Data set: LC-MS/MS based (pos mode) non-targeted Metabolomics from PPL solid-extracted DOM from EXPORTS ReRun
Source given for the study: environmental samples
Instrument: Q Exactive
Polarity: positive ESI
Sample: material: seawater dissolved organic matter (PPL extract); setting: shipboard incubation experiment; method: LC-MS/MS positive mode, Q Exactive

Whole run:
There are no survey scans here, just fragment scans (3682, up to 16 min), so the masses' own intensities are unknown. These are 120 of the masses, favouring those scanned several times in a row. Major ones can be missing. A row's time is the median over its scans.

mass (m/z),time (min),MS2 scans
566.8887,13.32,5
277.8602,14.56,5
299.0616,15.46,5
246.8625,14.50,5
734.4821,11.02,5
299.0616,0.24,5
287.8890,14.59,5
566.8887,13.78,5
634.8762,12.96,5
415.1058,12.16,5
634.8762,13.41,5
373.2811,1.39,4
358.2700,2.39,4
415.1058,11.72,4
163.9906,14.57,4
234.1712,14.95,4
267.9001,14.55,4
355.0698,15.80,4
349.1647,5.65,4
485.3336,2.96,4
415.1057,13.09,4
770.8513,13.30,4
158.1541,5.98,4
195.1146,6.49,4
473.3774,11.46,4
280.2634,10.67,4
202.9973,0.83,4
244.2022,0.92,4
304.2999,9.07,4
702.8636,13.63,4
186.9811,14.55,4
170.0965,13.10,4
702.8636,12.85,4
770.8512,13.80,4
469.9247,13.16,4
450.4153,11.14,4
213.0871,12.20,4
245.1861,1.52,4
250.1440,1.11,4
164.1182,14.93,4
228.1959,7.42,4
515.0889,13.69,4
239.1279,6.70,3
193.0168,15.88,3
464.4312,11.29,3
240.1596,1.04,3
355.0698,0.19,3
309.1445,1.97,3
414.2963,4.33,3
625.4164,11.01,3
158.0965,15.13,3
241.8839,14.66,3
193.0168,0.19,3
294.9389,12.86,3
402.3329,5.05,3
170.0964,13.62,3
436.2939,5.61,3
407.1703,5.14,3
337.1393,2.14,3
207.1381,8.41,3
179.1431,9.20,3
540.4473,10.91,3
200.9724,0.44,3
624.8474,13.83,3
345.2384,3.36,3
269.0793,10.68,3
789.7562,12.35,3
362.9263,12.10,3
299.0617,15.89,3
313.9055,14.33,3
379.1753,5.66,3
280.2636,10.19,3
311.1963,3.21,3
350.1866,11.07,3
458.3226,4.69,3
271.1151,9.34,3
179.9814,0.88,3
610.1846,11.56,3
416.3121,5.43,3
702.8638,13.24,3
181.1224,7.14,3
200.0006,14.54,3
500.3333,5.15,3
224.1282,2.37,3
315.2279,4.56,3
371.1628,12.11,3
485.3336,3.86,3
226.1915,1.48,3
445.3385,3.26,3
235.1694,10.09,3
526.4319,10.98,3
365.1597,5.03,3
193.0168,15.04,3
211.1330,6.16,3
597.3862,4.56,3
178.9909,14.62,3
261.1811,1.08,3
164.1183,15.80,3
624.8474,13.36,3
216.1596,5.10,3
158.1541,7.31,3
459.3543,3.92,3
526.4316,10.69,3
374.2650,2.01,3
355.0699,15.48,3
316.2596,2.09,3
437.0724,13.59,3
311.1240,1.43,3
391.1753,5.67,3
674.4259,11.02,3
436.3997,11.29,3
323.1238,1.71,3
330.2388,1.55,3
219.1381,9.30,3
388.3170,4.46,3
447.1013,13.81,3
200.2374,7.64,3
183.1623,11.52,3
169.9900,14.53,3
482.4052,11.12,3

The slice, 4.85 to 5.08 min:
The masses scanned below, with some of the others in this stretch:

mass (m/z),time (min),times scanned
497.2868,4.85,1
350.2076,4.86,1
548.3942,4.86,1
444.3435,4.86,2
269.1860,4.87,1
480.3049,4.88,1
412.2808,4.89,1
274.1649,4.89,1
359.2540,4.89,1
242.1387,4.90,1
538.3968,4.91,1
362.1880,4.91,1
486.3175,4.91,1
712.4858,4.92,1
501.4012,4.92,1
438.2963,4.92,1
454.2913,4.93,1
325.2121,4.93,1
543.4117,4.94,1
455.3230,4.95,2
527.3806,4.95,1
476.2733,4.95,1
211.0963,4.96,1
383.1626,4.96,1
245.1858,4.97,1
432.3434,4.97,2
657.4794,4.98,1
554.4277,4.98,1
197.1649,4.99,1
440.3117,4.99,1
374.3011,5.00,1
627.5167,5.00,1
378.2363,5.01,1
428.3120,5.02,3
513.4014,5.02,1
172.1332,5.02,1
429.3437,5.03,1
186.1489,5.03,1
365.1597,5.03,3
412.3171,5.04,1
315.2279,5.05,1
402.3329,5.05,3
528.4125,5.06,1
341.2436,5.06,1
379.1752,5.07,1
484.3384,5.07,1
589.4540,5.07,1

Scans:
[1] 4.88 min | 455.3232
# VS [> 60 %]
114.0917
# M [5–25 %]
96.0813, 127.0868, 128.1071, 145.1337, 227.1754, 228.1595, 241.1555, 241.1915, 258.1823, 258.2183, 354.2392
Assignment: Best ion formula, uncertain: C23H43N4O5+. This ion alone may not settle the call.
Fragment ions:
- 354.2392 C18H32N3O4+
- 258.2183 C13H28N3O2+
- 258.1823 C12H24N3O3+
- 241.1915 C13H25N2O2+
- 241.1555 C12H21N2O3+
- 228.1595 C12H22NO3+
- 227.1754 C12H23N2O2+
- 145.1337 C7H17N2O+
- 128.1071 C7H14NO+
- 127.0868 C6H11N2O+
- 114.0917 C6H12NO+
- 96.0813 C6H10N+

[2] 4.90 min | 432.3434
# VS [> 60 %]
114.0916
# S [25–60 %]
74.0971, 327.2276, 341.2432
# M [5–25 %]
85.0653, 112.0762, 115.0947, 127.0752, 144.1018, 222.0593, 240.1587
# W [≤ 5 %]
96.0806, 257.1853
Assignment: Fragments with one fitting formula: 114.0916 C6H12NO+, 112.0762 C6H10NO+, 85.0653 C5H9O+, 74.0971 C4H12N+.

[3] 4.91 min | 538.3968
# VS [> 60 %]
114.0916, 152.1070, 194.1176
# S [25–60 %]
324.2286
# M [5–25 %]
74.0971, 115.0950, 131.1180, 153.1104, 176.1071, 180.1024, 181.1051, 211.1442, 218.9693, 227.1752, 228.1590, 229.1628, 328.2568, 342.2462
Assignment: Fragments with one fitting formula: 152.1070 C9H14NO+, 131.1180 C6H15N2O+, 114.0916 C6H12NO+, 74.0971 C4H12N+.

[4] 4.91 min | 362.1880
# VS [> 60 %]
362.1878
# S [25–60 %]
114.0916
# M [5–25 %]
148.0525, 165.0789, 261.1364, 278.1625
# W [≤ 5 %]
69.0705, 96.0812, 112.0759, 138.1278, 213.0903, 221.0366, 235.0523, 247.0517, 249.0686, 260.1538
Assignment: Fragments with one fitting formula: 138.1278 C9H16N+, 114.0916 C6H12NO+, 112.0759 C6H10NO+, 69.0705 C5H9+. Candidate ion formulas, none certain: C20H29NO3P+ 0.10.

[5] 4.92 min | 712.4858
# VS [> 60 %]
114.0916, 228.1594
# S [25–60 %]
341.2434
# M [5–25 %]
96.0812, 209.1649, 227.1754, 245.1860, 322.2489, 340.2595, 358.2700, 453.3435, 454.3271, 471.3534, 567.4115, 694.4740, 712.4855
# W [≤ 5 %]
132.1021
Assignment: [M+H]+ of C36H65N5O9, probably O=C(O)CCCCCNC(=O)CCCCCNC(=O)CCCCCNC(=O)CCCCCNC(=O)CCCCCNC(=O)CCCCC(=O)O.
Fragment ions:
- 712.4855 C36H66N5O9+ precursor
- 453.3435 C23H49O8+
- 341.2434 C16H31N5O3+•
- 245.1860 C12H25N2O3+ (*NCCCCCC(=O)NCCCCCC(=O)O)
- 228.1594 C12H22NO3+ (*CCCCCC(=O)NCCCCCC(=O)O)
- 227.1754 C12H23N2O2+
- 209.1649 C12H21N2O+
- 132.1021 C6H14NO2+ (*NCCCCCC(=O)O)
- 114.0916 C6H12NO+
- 96.0812 C6H10N+
Ranked candidates for C36H65N5O9 [M+H]+:
- 71% O=C(O)CCCCCNC(=O)CCCCCNC(=O)CCCCCNC(=O)CCCCCNC(=O)CCCCCNC(=O)CCCCC(=O)O
- 29% not listed

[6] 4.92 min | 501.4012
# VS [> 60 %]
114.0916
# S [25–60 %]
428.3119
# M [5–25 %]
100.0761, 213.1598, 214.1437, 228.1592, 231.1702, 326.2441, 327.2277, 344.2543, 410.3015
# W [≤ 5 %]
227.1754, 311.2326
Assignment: Fragments with one fitting formula: 114.0916 C6H12NO+, 100.0761 C5H10NO+.

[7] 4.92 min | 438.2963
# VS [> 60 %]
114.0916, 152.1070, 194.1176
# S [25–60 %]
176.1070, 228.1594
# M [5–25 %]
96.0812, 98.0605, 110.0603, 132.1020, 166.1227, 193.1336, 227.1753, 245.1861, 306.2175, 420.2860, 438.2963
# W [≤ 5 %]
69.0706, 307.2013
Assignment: Ion C23H40N3O5+, likely [M+H]+ of C23H39N3O5; structure open.
Fragment ions:
- 438.2963 C23H40N3O5+ precursor
- 420.2860 C23H38N3O4+ loss of H2O
- 245.1861 C12H25N2O3+
- 228.1594 C12H22NO3+
- 227.1753 C12H23N2O2+
- 194.1176 C11H16NO2+
- 193.1336 C11H17N2O+
- 176.1070 C11H14NO+
- 166.1227 C10H16NO+
- 152.1070 C9H14NO+
- 132.1020 C6H14NO2+
- 114.0916 C6H12NO+
- 110.0603 C6H8NO+
- 98.0605 C5H8NO+
- 96.0812 C6H10N+
- 69.0706 C5H9+

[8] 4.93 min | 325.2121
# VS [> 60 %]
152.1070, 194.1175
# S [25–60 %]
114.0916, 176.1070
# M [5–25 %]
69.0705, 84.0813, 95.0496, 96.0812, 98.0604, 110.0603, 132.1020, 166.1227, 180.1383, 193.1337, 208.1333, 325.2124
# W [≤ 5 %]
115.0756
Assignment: Ion C17H29N2O4+, likely [M+H]+ of C17H28N2O4; structure open.
Fragment ions:
- 325.2124 C17H29N2O4+ precursor
- 208.1333 C12H18NO2+
- 194.1175 C11H16NO2+
- 193.1337 C11H17N2O+
- 180.1383 C11H18NO+
- 176.1070 C11H14NO+
- 166.1227 C10H16NO+
- 152.1070 C9H14NO+
- 132.1020 C6H14NO2+
- 115.0756 C6H11O2+
- 114.0916 C6H12NO+
- 110.0603 C6H8NO+
- 98.0604 C5H8NO+
- 96.0812 C6H10N+
- 95.0496 C6H7O+
- 84.0813 C5H10N+
- 69.0705 C5H9+
Ranked candidates for C17H28N2O4 [M+H]+:
- 10% C#CCCC(=O)NCCCCCC(=O)NCCCCCC(=O)O (in silico)
- 90% not listed

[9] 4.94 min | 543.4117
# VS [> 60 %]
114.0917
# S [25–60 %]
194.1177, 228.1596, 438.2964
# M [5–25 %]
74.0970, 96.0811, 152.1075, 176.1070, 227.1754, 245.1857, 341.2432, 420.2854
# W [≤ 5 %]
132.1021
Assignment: Fragments with one fitting formula: 152.1075 C9H14NO+, 114.0917 C6H12NO+, 96.0811 C6H10N+, 74.0970 C4H12N+. Candidate ion formulas, none certain: C28H55N4O6+ 0.10.

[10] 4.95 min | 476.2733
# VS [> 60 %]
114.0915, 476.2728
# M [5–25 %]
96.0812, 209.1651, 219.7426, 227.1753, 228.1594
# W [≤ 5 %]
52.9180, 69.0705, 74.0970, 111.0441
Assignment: Best ion formula, uncertain: C23H39N3NaO6+. This ion alone may not settle the call.
Fragment ions:
- 476.2728 C23H39N3NaO6+ precursor
- 228.1594 C12H22NO3+
- 227.1753 C12H23N2O2+
- 209.1651 C12H21N2O+
- 114.0915 C6H12NO+
- 111.0441 C6H7O2+
- 96.0812 C6H10N+
- 74.0970 C4H12N+
- 69.0705 C5H9+

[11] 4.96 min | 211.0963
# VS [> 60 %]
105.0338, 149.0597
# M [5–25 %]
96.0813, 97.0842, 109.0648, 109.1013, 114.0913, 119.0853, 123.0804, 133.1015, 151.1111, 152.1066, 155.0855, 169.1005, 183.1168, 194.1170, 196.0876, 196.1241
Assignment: [M+H]+ of C11H14O4; best candidate, uncertain: 2-(2-Hydroxyethoxy)ethyl benzoate, O=C(OCCOCCO)c1ccccc1. Likely class: Benzene and substituted derivatives.
Fragment ions:
- 149.0597 C9H9O2+ loss of C2H6O2
- 133.1015 C10H13+ loss of CH2O4
- 123.0804 C8H11O+ loss of C3H4O3
- 119.0853 C9H11+ loss of C2H4O4
- 109.1013 C8H13+
- 109.0648 C7H9O+
- 105.0338 C7H5O+
Ranked candidates for C11H14O4 [M+H]+:
- 52% 2-(2-Hydroxyethoxy)ethyl benzoate, O=C(OCCOCCO)c1ccccc1
- 48% not listed

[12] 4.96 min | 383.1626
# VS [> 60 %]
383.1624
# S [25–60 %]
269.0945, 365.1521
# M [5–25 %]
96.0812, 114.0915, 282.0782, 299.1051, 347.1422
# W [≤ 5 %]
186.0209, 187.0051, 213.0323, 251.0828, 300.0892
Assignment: Precursor loses H2O to 365.1521, 2 H2O to 347.1422. Fragments with one fitting formula: 114.0915 C6H12NO+, 96.0812 C6H10N+.

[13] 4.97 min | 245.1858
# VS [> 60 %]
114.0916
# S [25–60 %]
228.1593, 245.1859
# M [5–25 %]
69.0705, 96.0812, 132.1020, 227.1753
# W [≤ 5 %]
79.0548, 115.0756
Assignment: [M+H]+ of C12H24N2O3; a weak lead is N-(6-aminohexanoyl)-6-aminohexanoic acid, NCCCCCC(=O)NCCCCCC(=O)O or something close to it.
Fragment ions:
- 245.1859 C12H25N2O3+ precursor
- 228.1593 C12H22NO3+ loss of NH3
- 227.1753 C12H23N2O2+ loss of H2O
- 132.1020 C6H14NO2+
- 115.0756 C6H11O2+
- 114.0916 C6H12NO+
- 96.0812 C6H10N+
- 79.0548 C6H7+
- 69.0705 C5H9+
Ranked candidates for C12H24N2O3 [M+H]+:
- 43% N-(6-aminohexanoyl)-6-aminohexanoic acid, NCCCCCC(=O)NCCCCCC(=O)O
- 57% not listed

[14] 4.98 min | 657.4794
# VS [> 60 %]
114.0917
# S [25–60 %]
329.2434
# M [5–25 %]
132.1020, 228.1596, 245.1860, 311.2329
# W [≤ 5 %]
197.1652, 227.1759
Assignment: Fragments with one fitting formula: 132.1020 C6H14NO2+, 114.0917 C6H12NO+.

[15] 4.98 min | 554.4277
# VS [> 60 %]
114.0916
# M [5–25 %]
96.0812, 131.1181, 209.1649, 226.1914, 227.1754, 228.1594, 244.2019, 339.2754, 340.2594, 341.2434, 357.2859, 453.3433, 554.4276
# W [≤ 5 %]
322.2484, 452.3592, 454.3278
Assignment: Ion C29H56N5O5+, likely [M+H]+ of C29H55N5O5; structure open.
Fragment ions:
- 554.4276 C29H56N5O5+ precursor
- 454.3278 C24H44N3O5+
- 341.2434 C16H31N5O3+•
- 244.2019 C12H26N3O2+
- 228.1594 C12H22NO3+
- 227.1754 C12H23N2O2+
- 226.1914 C12H24N3O+
- 209.1649 C12H21N2O+
- 131.1181 C6H15N2O+
- 114.0916 C6H12NO+
- 96.0812 C6H10N+

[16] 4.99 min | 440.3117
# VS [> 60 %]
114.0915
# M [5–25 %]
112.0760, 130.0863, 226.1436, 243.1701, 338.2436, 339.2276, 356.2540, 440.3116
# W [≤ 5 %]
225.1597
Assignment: Composition C23H42N3O5+; not identified further.
Fragment ions:
- 440.3116 C23H42N3O5+ precursor
- 243.1701 C12H23N2O3+
- 226.1436 C12H20NO3+
- 225.1597 C12H21N2O2+
- 130.0863 C6H12NO2+
- 114.0915 C6H12NO+
- 112.0760 C6H10NO+

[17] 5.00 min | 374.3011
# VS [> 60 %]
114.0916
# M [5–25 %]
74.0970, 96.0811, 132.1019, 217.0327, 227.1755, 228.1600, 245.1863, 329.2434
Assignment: Fragments with one fitting formula: 132.1019 C6H14NO2+, 114.0916 C6H12NO+, 96.0811 C6H10N+, 74.0970 C4H12N+. Candidate ion formulas, none certain: C19H40N3O4+ 0.10.

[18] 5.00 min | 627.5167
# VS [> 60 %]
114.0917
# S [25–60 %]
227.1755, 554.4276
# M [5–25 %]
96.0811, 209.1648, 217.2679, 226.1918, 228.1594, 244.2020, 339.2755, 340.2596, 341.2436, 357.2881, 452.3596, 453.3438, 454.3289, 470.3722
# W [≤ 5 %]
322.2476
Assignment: Fragments with one fitting formula: 114.0917 C6H12NO+, 96.0811 C6H10N+.

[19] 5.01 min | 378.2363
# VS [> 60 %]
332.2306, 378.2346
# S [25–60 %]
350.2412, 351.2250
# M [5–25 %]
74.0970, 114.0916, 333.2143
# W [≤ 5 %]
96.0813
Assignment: Precursor loses CO to 350.2412. Fragments with one fitting formula: 114.0916 C6H12NO+, 74.0970 C4H12N+.

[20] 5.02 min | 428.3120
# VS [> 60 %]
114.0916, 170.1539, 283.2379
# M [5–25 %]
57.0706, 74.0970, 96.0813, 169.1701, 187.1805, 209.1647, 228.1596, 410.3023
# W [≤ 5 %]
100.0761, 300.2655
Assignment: Ion C22H42N3O5+, likely [M+H]+ of C22H41N3O5; structure open.
Fragment ions:
- 410.3023 C22H40N3O4+ loss of H2O
- 300.2655 C16H34N3O2+
- 228.1596 C12H22NO3+
- 209.1647 C12H21N2O+
- 187.1805 C10H23N2O+
- 170.1539 C10H20NO+
- 169.1701 C10H21N2+
- 114.0916 C6H12NO+
- 100.0761 C5H10NO+
- 96.0813 C6H10N+
- 74.0970 C4H12N+
- 57.0706 C4H9+

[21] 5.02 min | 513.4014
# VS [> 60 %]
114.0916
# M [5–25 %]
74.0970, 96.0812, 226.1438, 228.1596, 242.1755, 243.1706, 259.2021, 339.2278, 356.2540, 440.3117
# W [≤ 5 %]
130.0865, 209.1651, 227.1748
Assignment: Fragments with one fitting formula: 114.0916 C6H12NO+, 96.0812 C6H10N+, 74.0970 C4H12N+. Candidate ion formulas, none certain: C27H53N4O5+ 0.10.

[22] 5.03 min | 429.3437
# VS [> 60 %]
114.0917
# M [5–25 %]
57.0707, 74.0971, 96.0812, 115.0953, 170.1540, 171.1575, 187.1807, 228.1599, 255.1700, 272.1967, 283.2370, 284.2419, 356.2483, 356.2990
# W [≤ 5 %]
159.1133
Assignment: Best ion formula, uncertain: C22H45N4O4+. This ion alone may not settle the call.
Fragment ions:
- 228.1599 C12H22NO3+
- 187.1807 C10H23N2O+
- 170.1540 C10H20NO+
- 159.1133 C7H15N2O2+
- 114.0917 C6H12NO+
- 96.0812 C6H10N+
- 74.0971 C4H12N+
- 57.0707 C4H9+

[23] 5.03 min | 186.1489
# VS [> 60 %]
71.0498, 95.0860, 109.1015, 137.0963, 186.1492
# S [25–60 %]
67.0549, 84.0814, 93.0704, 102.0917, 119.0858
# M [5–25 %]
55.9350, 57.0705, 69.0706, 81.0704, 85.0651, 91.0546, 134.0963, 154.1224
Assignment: Ion C10H20NO2+, likely [M+H]+ of C10H19NO2; structure open.
Fragment ions:
- 186.1492 C10H20NO2+ precursor
- 154.1224 C9H16NO+ loss of CH4O
- 137.0963 C9H13O+
- 134.0963 C9H12N+
- 119.0858 C9H11+
- 109.1015 C8H13+ loss of C2H7NO2
- 102.0917 C5H12NO+ loss of C5H8O
- 95.0860 C7H11+ loss of C3H9NO2
- 93.0704 C7H9+
- 91.0546 C7H7+
- 85.0651 C5H9O+
- 84.0814 C5H10N+
- 81.0704 C6H9+
- 71.0498 C4H7O+
- 69.0706 C5H9+
- 67.0549 C5H7+
- 57.0705 C4H9+

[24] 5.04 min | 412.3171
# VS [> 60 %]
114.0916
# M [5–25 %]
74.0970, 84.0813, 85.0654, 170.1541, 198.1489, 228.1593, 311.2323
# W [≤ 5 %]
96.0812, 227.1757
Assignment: Ion C22H42N3O4+, likely [M+H]+ of C22H41N3O4; structure open.
Fragment ions:
- 228.1593 C12H22NO3+
- 227.1757 C12H23N2O2+
- 198.1489 C11H20NO2+
- 170.1541 C10H20NO+
- 114.0916 C6H12NO+
- 96.0812 C6H10N+
- 85.0654 C5H9O+
- 84.0813 C5H10N+
- 74.0970 C4H12N+

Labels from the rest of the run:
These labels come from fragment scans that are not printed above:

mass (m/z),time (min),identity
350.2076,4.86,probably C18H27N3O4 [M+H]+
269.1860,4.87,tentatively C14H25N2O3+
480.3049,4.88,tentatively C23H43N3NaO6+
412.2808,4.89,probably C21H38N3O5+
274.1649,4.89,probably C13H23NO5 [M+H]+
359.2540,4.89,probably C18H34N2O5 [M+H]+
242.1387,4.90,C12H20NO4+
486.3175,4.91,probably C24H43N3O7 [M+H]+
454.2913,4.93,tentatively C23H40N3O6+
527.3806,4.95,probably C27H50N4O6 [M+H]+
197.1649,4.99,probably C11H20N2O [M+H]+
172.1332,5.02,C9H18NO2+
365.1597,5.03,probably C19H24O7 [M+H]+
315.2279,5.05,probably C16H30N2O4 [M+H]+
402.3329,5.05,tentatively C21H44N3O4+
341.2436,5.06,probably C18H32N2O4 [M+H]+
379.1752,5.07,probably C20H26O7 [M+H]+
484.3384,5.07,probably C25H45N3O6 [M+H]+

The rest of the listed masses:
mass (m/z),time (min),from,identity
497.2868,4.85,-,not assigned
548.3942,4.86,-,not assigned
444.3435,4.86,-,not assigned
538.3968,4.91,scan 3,not assigned
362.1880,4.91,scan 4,not assigned
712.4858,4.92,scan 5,"likely O=C(O)CCCCCNC(=O)CCCCCNC(=O)CCCCCNC(=O)CCCCCNC(=O)CCCCCNC(=O)CCCCC(=O)O, C36H65N5O9 [M+H]+, usually a lab contaminant"
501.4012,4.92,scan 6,not assigned
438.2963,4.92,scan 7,probably C23H39N3O5 [M+H]+
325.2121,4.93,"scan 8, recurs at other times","probably C17H28N2O4 [M+H]+ (perhaps background, or a peak's tail)"
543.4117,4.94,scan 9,not assigned
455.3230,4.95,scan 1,tentatively C23H43N4O5+
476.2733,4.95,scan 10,tentatively C23H39N3NaO6+
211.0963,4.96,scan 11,"tentatively 2-(2-Hydroxyethoxy)ethyl benzoate, C11H14O4 [M+H]+, usually a lab contaminant"
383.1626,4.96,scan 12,not assigned
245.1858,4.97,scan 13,"tentatively N-(6-aminohexanoyl)-6-aminohexanoic acid or an isomer, C12H24N2O3 [M+H]+, usually a lab contaminant"
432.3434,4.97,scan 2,not assigned
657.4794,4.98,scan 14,not assigned
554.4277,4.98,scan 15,probably C29H55N5O5 [M+H]+
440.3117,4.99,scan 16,C23H42N3O5+
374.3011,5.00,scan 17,not assigned
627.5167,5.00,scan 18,not assigned
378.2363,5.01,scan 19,not assigned
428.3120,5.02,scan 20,probably C22H41N3O5 [M+H]+
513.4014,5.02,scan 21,not assigned
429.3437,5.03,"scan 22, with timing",probably [M+NH4]+ of the molecule that gives 412.3171 (C22H41N3O4)
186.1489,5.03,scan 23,probably C10H19NO2 [M+H]+
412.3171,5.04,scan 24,probably C22H41N3O4 [M+H]+
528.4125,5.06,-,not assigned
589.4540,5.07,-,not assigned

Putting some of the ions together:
- At 5.04 min, 2 masses probably come from one molecule, C22H41N3O4: 412.3171 [M+H]+ and 429.3437 [M+NH4]+.